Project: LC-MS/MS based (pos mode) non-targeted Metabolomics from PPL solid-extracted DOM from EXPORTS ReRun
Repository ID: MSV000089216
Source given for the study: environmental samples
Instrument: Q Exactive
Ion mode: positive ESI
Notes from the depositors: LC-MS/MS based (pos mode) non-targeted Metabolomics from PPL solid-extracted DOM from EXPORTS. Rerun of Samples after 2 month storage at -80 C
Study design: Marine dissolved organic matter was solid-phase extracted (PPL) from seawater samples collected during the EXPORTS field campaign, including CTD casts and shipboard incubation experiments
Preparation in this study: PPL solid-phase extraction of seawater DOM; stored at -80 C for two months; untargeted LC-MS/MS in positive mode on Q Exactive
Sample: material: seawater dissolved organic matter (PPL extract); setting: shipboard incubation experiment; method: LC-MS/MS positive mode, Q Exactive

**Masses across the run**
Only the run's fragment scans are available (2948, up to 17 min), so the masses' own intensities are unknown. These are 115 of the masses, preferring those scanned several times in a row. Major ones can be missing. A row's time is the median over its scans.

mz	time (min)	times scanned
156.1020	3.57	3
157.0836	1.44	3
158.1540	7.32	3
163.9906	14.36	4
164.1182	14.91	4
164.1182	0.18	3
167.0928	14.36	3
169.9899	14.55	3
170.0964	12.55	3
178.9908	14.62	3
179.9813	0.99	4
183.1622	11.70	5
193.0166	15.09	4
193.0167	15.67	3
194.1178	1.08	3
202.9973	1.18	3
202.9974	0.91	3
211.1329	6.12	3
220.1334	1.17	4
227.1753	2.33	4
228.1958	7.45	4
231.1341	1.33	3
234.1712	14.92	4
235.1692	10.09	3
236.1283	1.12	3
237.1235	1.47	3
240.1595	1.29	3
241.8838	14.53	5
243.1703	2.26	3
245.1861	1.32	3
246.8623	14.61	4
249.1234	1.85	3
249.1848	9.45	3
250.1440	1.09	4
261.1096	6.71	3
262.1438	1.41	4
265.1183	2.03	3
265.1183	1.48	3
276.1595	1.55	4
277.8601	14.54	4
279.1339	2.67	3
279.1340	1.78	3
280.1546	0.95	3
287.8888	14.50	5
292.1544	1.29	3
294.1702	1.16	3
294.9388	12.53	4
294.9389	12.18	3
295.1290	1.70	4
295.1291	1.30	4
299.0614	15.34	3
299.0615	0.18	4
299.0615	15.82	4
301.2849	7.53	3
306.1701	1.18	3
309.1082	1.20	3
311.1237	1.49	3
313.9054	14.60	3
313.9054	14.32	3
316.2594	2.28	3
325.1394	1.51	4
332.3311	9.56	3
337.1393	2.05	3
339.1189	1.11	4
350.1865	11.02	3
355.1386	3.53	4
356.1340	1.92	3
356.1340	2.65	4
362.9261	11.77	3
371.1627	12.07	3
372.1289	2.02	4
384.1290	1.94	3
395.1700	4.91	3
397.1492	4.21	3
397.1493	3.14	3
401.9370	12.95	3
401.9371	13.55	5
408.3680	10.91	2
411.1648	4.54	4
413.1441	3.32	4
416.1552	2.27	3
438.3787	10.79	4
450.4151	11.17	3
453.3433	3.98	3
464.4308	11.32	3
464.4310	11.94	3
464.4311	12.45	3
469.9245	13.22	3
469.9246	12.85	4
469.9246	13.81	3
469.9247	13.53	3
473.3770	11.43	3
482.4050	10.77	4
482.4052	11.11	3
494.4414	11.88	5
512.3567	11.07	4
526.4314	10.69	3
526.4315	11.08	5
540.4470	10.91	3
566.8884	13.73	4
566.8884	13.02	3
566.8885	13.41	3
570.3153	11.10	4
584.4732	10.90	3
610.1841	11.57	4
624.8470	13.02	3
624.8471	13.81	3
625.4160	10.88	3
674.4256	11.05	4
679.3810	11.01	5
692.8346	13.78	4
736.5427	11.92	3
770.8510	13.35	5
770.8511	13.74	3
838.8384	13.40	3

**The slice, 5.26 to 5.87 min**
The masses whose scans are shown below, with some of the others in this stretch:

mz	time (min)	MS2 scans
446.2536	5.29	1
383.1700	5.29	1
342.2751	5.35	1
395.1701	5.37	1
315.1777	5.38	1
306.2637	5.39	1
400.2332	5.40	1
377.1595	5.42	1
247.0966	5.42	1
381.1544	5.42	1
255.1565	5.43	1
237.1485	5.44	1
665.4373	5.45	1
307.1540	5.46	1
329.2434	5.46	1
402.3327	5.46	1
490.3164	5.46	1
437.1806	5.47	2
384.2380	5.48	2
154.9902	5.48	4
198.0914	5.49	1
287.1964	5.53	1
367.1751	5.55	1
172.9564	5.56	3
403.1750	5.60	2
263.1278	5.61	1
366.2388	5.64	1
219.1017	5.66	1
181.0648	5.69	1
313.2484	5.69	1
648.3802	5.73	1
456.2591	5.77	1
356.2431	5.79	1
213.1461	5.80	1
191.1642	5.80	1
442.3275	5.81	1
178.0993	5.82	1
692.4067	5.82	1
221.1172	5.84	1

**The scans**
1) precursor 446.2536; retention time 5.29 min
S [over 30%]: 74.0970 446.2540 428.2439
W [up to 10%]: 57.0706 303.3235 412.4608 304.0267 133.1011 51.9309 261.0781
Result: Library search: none. Ranked ion formulas (unconfirmed): C25H36NO6+, score 0.95. If right, neutral C25H35NO6, [M+H]+. Under C25H36NO6+: assigned ions: 428.2439 C25H34NO5+, 74.0970 C4H12N+, 57.0706 C4H9+. Neutral losses: H2O to 428.2439.

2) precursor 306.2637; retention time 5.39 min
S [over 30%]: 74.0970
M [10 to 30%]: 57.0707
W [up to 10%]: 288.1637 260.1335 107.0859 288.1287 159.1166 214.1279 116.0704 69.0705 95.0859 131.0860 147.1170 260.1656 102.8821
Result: Ion formula probably C16H36NO4+. (p = 0.79).
Fragment ions: 74.0970 C4H12N+; 57.0707 C4H9+

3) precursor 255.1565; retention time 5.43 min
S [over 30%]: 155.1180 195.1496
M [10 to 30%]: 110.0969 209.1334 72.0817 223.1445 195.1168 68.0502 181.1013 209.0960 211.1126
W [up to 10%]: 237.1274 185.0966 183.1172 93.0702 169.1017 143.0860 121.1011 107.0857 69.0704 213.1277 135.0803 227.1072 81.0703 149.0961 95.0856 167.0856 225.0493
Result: Ion formula probably C12H24NaO4+. This ion alone may not settle the call. Some main peaks are unassigned, so the spectrum may be mixed.

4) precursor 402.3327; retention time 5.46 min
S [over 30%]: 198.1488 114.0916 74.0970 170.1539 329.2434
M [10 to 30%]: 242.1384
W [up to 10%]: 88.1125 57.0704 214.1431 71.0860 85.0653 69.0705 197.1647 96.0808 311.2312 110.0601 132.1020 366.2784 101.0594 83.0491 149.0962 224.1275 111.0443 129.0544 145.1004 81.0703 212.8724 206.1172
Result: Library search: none. Ranked ion formulas (unconfirmed): C21H44N3O4+, score 0.10. By mass alone: 170.1539 C10H20NO+, 114.0916 C6H12NO+, 88.1125 C5H14N+, 74.0970 C4H12N+, 57.0704 C4H9+.

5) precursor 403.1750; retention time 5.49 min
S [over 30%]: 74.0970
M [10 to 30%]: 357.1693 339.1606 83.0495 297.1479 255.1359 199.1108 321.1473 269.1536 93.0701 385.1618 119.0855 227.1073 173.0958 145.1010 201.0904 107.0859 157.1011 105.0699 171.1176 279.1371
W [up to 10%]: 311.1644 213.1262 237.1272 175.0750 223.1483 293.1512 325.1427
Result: Composition C22H27O7+; not identified further.

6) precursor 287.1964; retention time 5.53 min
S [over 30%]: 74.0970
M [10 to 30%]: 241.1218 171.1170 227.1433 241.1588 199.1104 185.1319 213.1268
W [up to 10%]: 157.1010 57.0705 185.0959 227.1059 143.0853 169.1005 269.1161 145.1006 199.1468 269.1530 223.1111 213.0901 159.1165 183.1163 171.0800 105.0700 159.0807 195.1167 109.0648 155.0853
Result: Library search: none. Formula: undetermined. By mass alone: 74.0970 C4H12N+, 57.0705 C4H9+.

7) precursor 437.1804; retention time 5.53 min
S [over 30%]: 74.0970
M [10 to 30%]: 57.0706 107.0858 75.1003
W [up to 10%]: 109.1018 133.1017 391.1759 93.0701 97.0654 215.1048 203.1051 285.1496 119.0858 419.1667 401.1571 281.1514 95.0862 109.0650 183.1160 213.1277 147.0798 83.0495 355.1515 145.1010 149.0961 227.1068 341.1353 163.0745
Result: Composition C22H29O9+; not identified further. A better scan would help confirm this. Some main peaks are unassigned, so the spectrum may be mixed.

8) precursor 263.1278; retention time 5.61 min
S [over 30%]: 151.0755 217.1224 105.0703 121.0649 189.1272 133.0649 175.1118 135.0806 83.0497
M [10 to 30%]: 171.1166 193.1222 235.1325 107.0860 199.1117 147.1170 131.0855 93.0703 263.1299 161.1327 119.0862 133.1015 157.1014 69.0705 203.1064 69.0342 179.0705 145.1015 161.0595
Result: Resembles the [M+H]+ spectrum of 7alpha-Hydroxydehydrocostus lactone (C=C1CCC2(O)C(=C)C(=O)OC2C2C(=C)CCC12, m/z 247.1329); the precursor differs by +O. (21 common, 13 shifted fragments) Formula C15H18O4, [M+H]+. The scaffold is a hypothesis.
Fragment ions: 263.1299 C15H19O4+ (precursor); 217.1224 C14H17O2+ (CH2O2 lost); 203.1064 C13H15O2+ (C2H4O2 lost); 199.1117 C14H15O+ (CH2O2 + H2O lost); 193.1222 C12H17O2+ (C3H2O2 lost); 189.1272 C13H17O+ (C2H2O3 lost); 175.1118 C12H15O+ (C3H4O3 lost); 157.1014 C12H13+ (C3H6O4 lost); 151.0755 C9H11O2+ (C6H8O2 lost); 147.1170 C11H15+ (C4H4O4 lost); 145.1015 C11H13+ (C4H6O4 lost); 135.0806 C9H11O+ (C6H8O3 lost); 133.1015 C10H13+ (C5H6O4 lost); 133.0649 C9H9O+ (C6H10O3 lost); 131.0855 C10H11+ (C5H8O4 lost); 121.0649 C8H9O+ (C7H10O3 lost); 119.0862 C9H11+ (C6H8O4 lost); 107.0860 C8H11+ (C7H8O4 lost); 105.0703 C8H9+ (C7H10O4 lost); 93.0703 C7H9+ (C8H10O4 lost); 83.0497 C5H7O+ (C10H12O3 lost); 69.0705 C5H9+ (C10H10O4 lost); 69.0342 C4H5O+ (C11H14O3 lost)

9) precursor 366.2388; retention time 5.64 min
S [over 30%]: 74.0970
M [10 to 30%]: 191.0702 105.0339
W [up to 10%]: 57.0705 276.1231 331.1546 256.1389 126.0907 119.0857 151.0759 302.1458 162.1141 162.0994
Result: Ion formula probably C19H32N3O4+. This ion alone may not settle the call. (p = 0.75).
Fragment ions: 191.0702 C11H11O3+ (C8H21N3O lost); 105.0339 C7H5O+; 74.0970 C4H12N+; 57.0705 C4H9+

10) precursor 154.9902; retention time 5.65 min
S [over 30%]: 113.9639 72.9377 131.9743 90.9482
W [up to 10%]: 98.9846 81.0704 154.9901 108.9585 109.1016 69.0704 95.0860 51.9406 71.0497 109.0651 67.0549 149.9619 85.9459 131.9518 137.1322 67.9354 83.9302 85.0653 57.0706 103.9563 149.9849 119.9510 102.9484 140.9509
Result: Reads as inorganic or metal-containing ion. (p = 0.80)

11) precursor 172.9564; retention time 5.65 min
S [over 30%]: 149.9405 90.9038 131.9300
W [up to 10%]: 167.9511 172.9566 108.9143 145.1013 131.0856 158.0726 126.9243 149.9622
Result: Reads as inorganic or metal-containing ion. (p = 0.80)

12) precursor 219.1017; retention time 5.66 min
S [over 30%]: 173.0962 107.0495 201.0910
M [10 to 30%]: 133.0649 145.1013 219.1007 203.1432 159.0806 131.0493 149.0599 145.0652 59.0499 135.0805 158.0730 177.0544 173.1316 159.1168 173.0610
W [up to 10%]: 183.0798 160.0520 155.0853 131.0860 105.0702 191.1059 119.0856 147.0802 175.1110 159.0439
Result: Composition C13H15O3+; not identified further. (p = 1.00).
Fragment ions: 219.1007 C13H15O3+ (precursor); 201.0910 C13H13O2+ (H2O lost); 177.0544 C10H9O3+ (C3H6 lost); 173.0962 C12H13O+ (CH2O2 lost); 173.0610 C11H9O2+ (C2H6O lost); 159.0806 C11H11O+ (C2H4O2 lost); 159.0439 C10H7O2+ (C3H8O lost); 158.0730 C11H10O+•; 155.0853 C12H11+ (CH2O2 + H2O lost); 149.0599 C9H9O2+ (C4H6O lost); 147.0802 C10H11O+ (C3H4O2 lost); 145.1013 C11H13+ (C2H2O3 lost); 145.0652 C10H9O+ (C3H6O2 lost); 135.0805 C9H11O+ (C4H4O2 lost); 133.0649 C9H9O+ (C4H6O2 lost); 131.0860 C10H11+ (C3H4O3 lost); 131.0493 C9H7O+ (C4H8O2 lost); 119.0856 C9H11+ (C4H4O3 lost); 107.0495 C7H7O+ (C6H8O2 lost); 105.0702 C8H9+ (C5H6O3 lost); 59.0499 C3H7O+ (C10H8O2 lost)

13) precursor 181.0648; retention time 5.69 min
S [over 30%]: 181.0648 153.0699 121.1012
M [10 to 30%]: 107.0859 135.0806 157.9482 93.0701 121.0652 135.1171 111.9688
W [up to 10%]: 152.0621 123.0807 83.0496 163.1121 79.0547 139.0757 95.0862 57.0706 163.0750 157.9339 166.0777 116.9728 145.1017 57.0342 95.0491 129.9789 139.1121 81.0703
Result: Ion formula probably C13H9O+.

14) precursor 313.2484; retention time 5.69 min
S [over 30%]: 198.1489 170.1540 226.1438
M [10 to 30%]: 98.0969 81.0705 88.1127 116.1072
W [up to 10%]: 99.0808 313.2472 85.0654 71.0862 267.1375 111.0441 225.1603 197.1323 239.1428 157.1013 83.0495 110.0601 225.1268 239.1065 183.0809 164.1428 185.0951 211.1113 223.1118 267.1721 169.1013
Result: Likely formula C17H32N2O3 ([M+H]+, ion C17H33N2O3+). (p = 0.85).
Fragment ions: 313.2472 C17H33N2O3+ (precursor); 226.1438 C12H20NO3+ (C5H13N lost); 198.1489 C11H20NO2+ (C6H13NO lost); 170.1540 C10H20NO+ (C7H13NO2 lost); 116.1072 C6H14NO+ (C11H19NO2 lost); 99.0808 C6H11O+; 98.0969 C6H12N+; 88.1127 C5H14N+; 85.0654 C5H9O+; 81.0705 C6H9+; 71.0862 C5H11+
Candidates for C17H32N2O3 [M+H]+, with the chance of each: 0.11 CCCCCNC(=O)CCCCC(=O)NCCCCCC=O (in silico); 0.89 something else

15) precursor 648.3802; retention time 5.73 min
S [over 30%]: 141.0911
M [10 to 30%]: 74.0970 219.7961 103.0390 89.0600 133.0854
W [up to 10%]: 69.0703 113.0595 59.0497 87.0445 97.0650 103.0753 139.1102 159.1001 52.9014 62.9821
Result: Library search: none. Ranked ion formulas (unconfirmed): C28H58NO15+, score 0.79. Under C28H58NO15+: fragment formulas: 141.0911 C8H13O2+, 133.0854 C6H13O3+, 113.0595 C6H9O2+, 103.0753 C5H11O2+, 103.0390 C4H7O3+, 97.0650 C6H9O+, 89.0600 C4H9O2+, 87.0445 C4H7O2+, 69.0703 C5H9+, 59.0497 C3H7O+.

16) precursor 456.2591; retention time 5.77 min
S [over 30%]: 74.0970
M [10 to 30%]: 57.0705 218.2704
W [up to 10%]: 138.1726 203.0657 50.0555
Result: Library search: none. Ranked ion formulas (unconfirmed): C23H38NO8+, score 0.36. By mass alone: 74.0970 C4H12N+.

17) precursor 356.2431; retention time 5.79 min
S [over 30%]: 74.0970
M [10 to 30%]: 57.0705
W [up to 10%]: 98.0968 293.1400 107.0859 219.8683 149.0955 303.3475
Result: Ion formula probably C19H34NO5+. (p = 0.57).
Fragment ions: 98.0968 C6H12N+; 74.0970 C4H12N+; 57.0705 C4H9+

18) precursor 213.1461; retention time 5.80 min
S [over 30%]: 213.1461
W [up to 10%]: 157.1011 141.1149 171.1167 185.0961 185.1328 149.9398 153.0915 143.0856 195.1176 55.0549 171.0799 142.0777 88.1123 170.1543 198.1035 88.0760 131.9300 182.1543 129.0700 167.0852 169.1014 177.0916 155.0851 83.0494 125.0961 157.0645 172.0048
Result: Composition C10H22NaO3+; not identified further. This ion alone may not settle the call.

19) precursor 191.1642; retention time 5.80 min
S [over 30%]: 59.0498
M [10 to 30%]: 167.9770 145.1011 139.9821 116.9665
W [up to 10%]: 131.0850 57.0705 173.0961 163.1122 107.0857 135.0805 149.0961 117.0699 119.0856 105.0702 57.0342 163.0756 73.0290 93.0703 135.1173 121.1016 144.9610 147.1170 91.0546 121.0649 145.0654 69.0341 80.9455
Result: Likely formula C10H22O3 ([M+H]+, ion C10H23O3+). (p = 0.92). Class: Organooxygen compounds.
Fragment ions: 121.1016 C9H13+; 107.0857 C8H11+; 93.0703 C7H9+; 73.0290 C3H5O2+; 59.0498 C3H7O+ (C7H16O2 lost); 57.0705 C4H9+ (C6H14O3 lost); 57.0342 C3H5O+

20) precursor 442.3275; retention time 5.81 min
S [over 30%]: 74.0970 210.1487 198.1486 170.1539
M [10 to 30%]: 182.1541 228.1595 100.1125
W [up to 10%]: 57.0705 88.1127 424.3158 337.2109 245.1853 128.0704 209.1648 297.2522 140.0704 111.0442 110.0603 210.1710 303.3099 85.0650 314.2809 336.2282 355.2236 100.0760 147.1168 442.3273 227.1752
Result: Likely formula C23H43N3O5 ([M+H]+, ion C23H44N3O5+). (p = 0.97).
Fragment ions: 442.3273 C23H44N3O5+ (precursor); 228.1595 C12H22NO3+; 210.1487 C12H20NO2+; 209.1648 C12H21N2O+; 198.1486 C11H20NO2+; 182.1541 C11H20NO+; 170.1539 C10H20NO+; 128.0704 C6H10NO2+; 100.1125 C6H14N+; 88.1127 C5H14N+; 74.0970 C4H12N+; 57.0705 C4H9+

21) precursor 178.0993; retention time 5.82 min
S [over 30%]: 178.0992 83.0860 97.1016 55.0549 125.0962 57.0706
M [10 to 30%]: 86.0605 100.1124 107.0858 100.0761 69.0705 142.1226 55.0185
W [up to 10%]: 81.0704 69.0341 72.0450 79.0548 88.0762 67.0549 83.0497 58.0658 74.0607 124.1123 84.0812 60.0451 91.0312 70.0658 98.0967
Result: Likely formula C8H16ClNO ([M+H]+, ion C8H17ClNO+). (p = 0.89).
Fragment ions: 178.0992 C8H17ClNO+ (precursor); 142.1226 C8H16NO+ (HCl lost); 100.1124 C6H14N+ (C2H3ClO lost); 100.0761 C5H10NO+ (C3H7Cl lost); 97.1016 C7H13+ (CH4ClNO lost); 88.0762 C4H10NO+ (C4H7Cl lost); 86.0605 C4H8NO+ (C4H9Cl lost); 83.0860 C6H11+ (C2H6ClNO lost); 83.0497 C5H7O+; 81.0704 C6H9+; 79.0548 C6H7+; 72.0450 C3H6NO+ (C5H11Cl lost); 69.0705 C5H9+ (C3H8ClNO lost); 69.0341 C4H5O+; 67.0549 C5H7+; 57.0706 C4H9+ (C4H8ClNO lost); 55.0549 C4H7+ (C4H10ClNO lost); 55.0185 C3H3O+
Candidates for C8H16ClNO [M+H]+, with the chance of each: 0.34 8-chlorooctanamide, NC(=O)CCCCCCCCl; 0.06 3-chlorooctanamide, CCCCCC(Cl)CC(N)=O; 0.60 something else

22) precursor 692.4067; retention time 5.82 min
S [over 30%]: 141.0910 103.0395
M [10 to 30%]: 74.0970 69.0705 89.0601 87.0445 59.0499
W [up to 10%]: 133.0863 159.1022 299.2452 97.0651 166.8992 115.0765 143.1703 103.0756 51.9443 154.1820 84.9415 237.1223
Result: Level 4: C30H62NO16+.
Fragment ions: 159.1022 C8H15O3+; 141.0910 C8H13O2+; 133.0863 C6H13O3+; 115.0765 C6H11O2+; 103.0756 C5H11O2+; 103.0395 C4H7O3+; 97.0651 C6H9O+; 89.0601 C4H9O2+; 87.0445 C4H7O2+; 69.0705 C5H9+; 59.0499 C3H7O+

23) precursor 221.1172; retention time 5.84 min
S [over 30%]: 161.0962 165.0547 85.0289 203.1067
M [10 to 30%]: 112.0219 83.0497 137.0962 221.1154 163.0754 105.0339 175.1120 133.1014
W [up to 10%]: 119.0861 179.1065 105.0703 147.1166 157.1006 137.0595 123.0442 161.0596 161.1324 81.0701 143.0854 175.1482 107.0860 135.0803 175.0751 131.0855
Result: Composition C13H17O3+; not identified further. (p = 1.00).
Fragment ions: 221.1154 C13H17O3+ (precursor); 203.1067 C13H15O2+ (H2O lost); 179.1065 C11H15O2+ (C2H2O lost); 175.1120 C12H15O+ (CH2O2 lost); 165.0547 C9H9O3+ (C4H8 lost); 163.0754 C10H11O2+ (C3H6O lost); 161.0962 C11H13O+ (C2H4O2 lost); 161.0596 C10H9O2+ (C3H8O lost); 147.1166 C11H15+ (C2H2O3 lost); 137.0962 C9H13O+ (C4H4O2 lost); 137.0595 C8H9O2+ (C5H8O lost); 133.1014 C10H13+ (C3H4O3 lost); 123.0442 C7H7O2+ (C6H10O lost); 119.0861 C9H11+ (C4H6O3 lost); 105.0703 C8H9+ (C5H8O3 lost); 105.0339 C7H5O+ (C6H12O2 lost); 85.0289 C4H5O2+ (C9H12O lost); 83.0497 C5H7O+ (C8H10O2 lost)

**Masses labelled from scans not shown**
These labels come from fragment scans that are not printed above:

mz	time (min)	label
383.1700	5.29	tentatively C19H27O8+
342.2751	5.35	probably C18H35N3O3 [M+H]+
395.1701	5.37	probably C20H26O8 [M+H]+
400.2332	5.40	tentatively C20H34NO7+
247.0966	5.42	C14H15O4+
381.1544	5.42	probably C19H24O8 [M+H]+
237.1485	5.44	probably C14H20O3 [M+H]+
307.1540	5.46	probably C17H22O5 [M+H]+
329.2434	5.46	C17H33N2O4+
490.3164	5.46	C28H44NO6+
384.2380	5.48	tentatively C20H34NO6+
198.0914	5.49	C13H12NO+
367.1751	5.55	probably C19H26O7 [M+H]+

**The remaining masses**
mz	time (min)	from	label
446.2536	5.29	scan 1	unlabelled
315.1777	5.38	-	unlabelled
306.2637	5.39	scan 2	tentatively C16H36NO4+
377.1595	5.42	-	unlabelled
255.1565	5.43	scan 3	tentatively C12H24NaO4+ (the spectrum may be mixed)
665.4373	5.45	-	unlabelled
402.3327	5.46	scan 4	unlabelled
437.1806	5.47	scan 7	probably C22H29O9+ (the spectrum may be mixed)
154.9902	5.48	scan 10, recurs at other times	probably an inorganic or metal-containing ion (perhaps background, or a peak's tail)
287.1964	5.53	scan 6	unlabelled
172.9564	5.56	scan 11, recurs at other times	probably an inorganic or metal-containing ion (perhaps background, or a peak's tail)
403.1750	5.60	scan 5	probably C22H27O7+
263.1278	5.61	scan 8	probably C15H18O4 [M+H]+
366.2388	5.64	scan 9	tentatively C19H32N3O4+
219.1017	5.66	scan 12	C13H15O3+
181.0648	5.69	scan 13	tentatively C13H9O+
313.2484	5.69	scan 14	probably C17H32N2O3 [M+H]+
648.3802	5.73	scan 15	unlabelled
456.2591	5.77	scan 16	unlabelled
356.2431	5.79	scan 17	tentatively C19H34NO5+
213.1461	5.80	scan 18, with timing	probably [M+Na]+ of the molecule that gives 191.1642 (C10H22O3)
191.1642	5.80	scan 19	probably C10H22O3 [M+H]+
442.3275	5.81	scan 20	probably C23H43N3O5 [M+H]+
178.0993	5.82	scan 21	probably C8H16ClNO [M+H]+
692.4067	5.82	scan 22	C30H62NO16+
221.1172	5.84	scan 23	C13H17O3+

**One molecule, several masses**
- At 5.80 min, 2 masses probably come from one molecule, C10H22O3: 191.1642 [M+H]+ and 213.1461 [M+Na]+.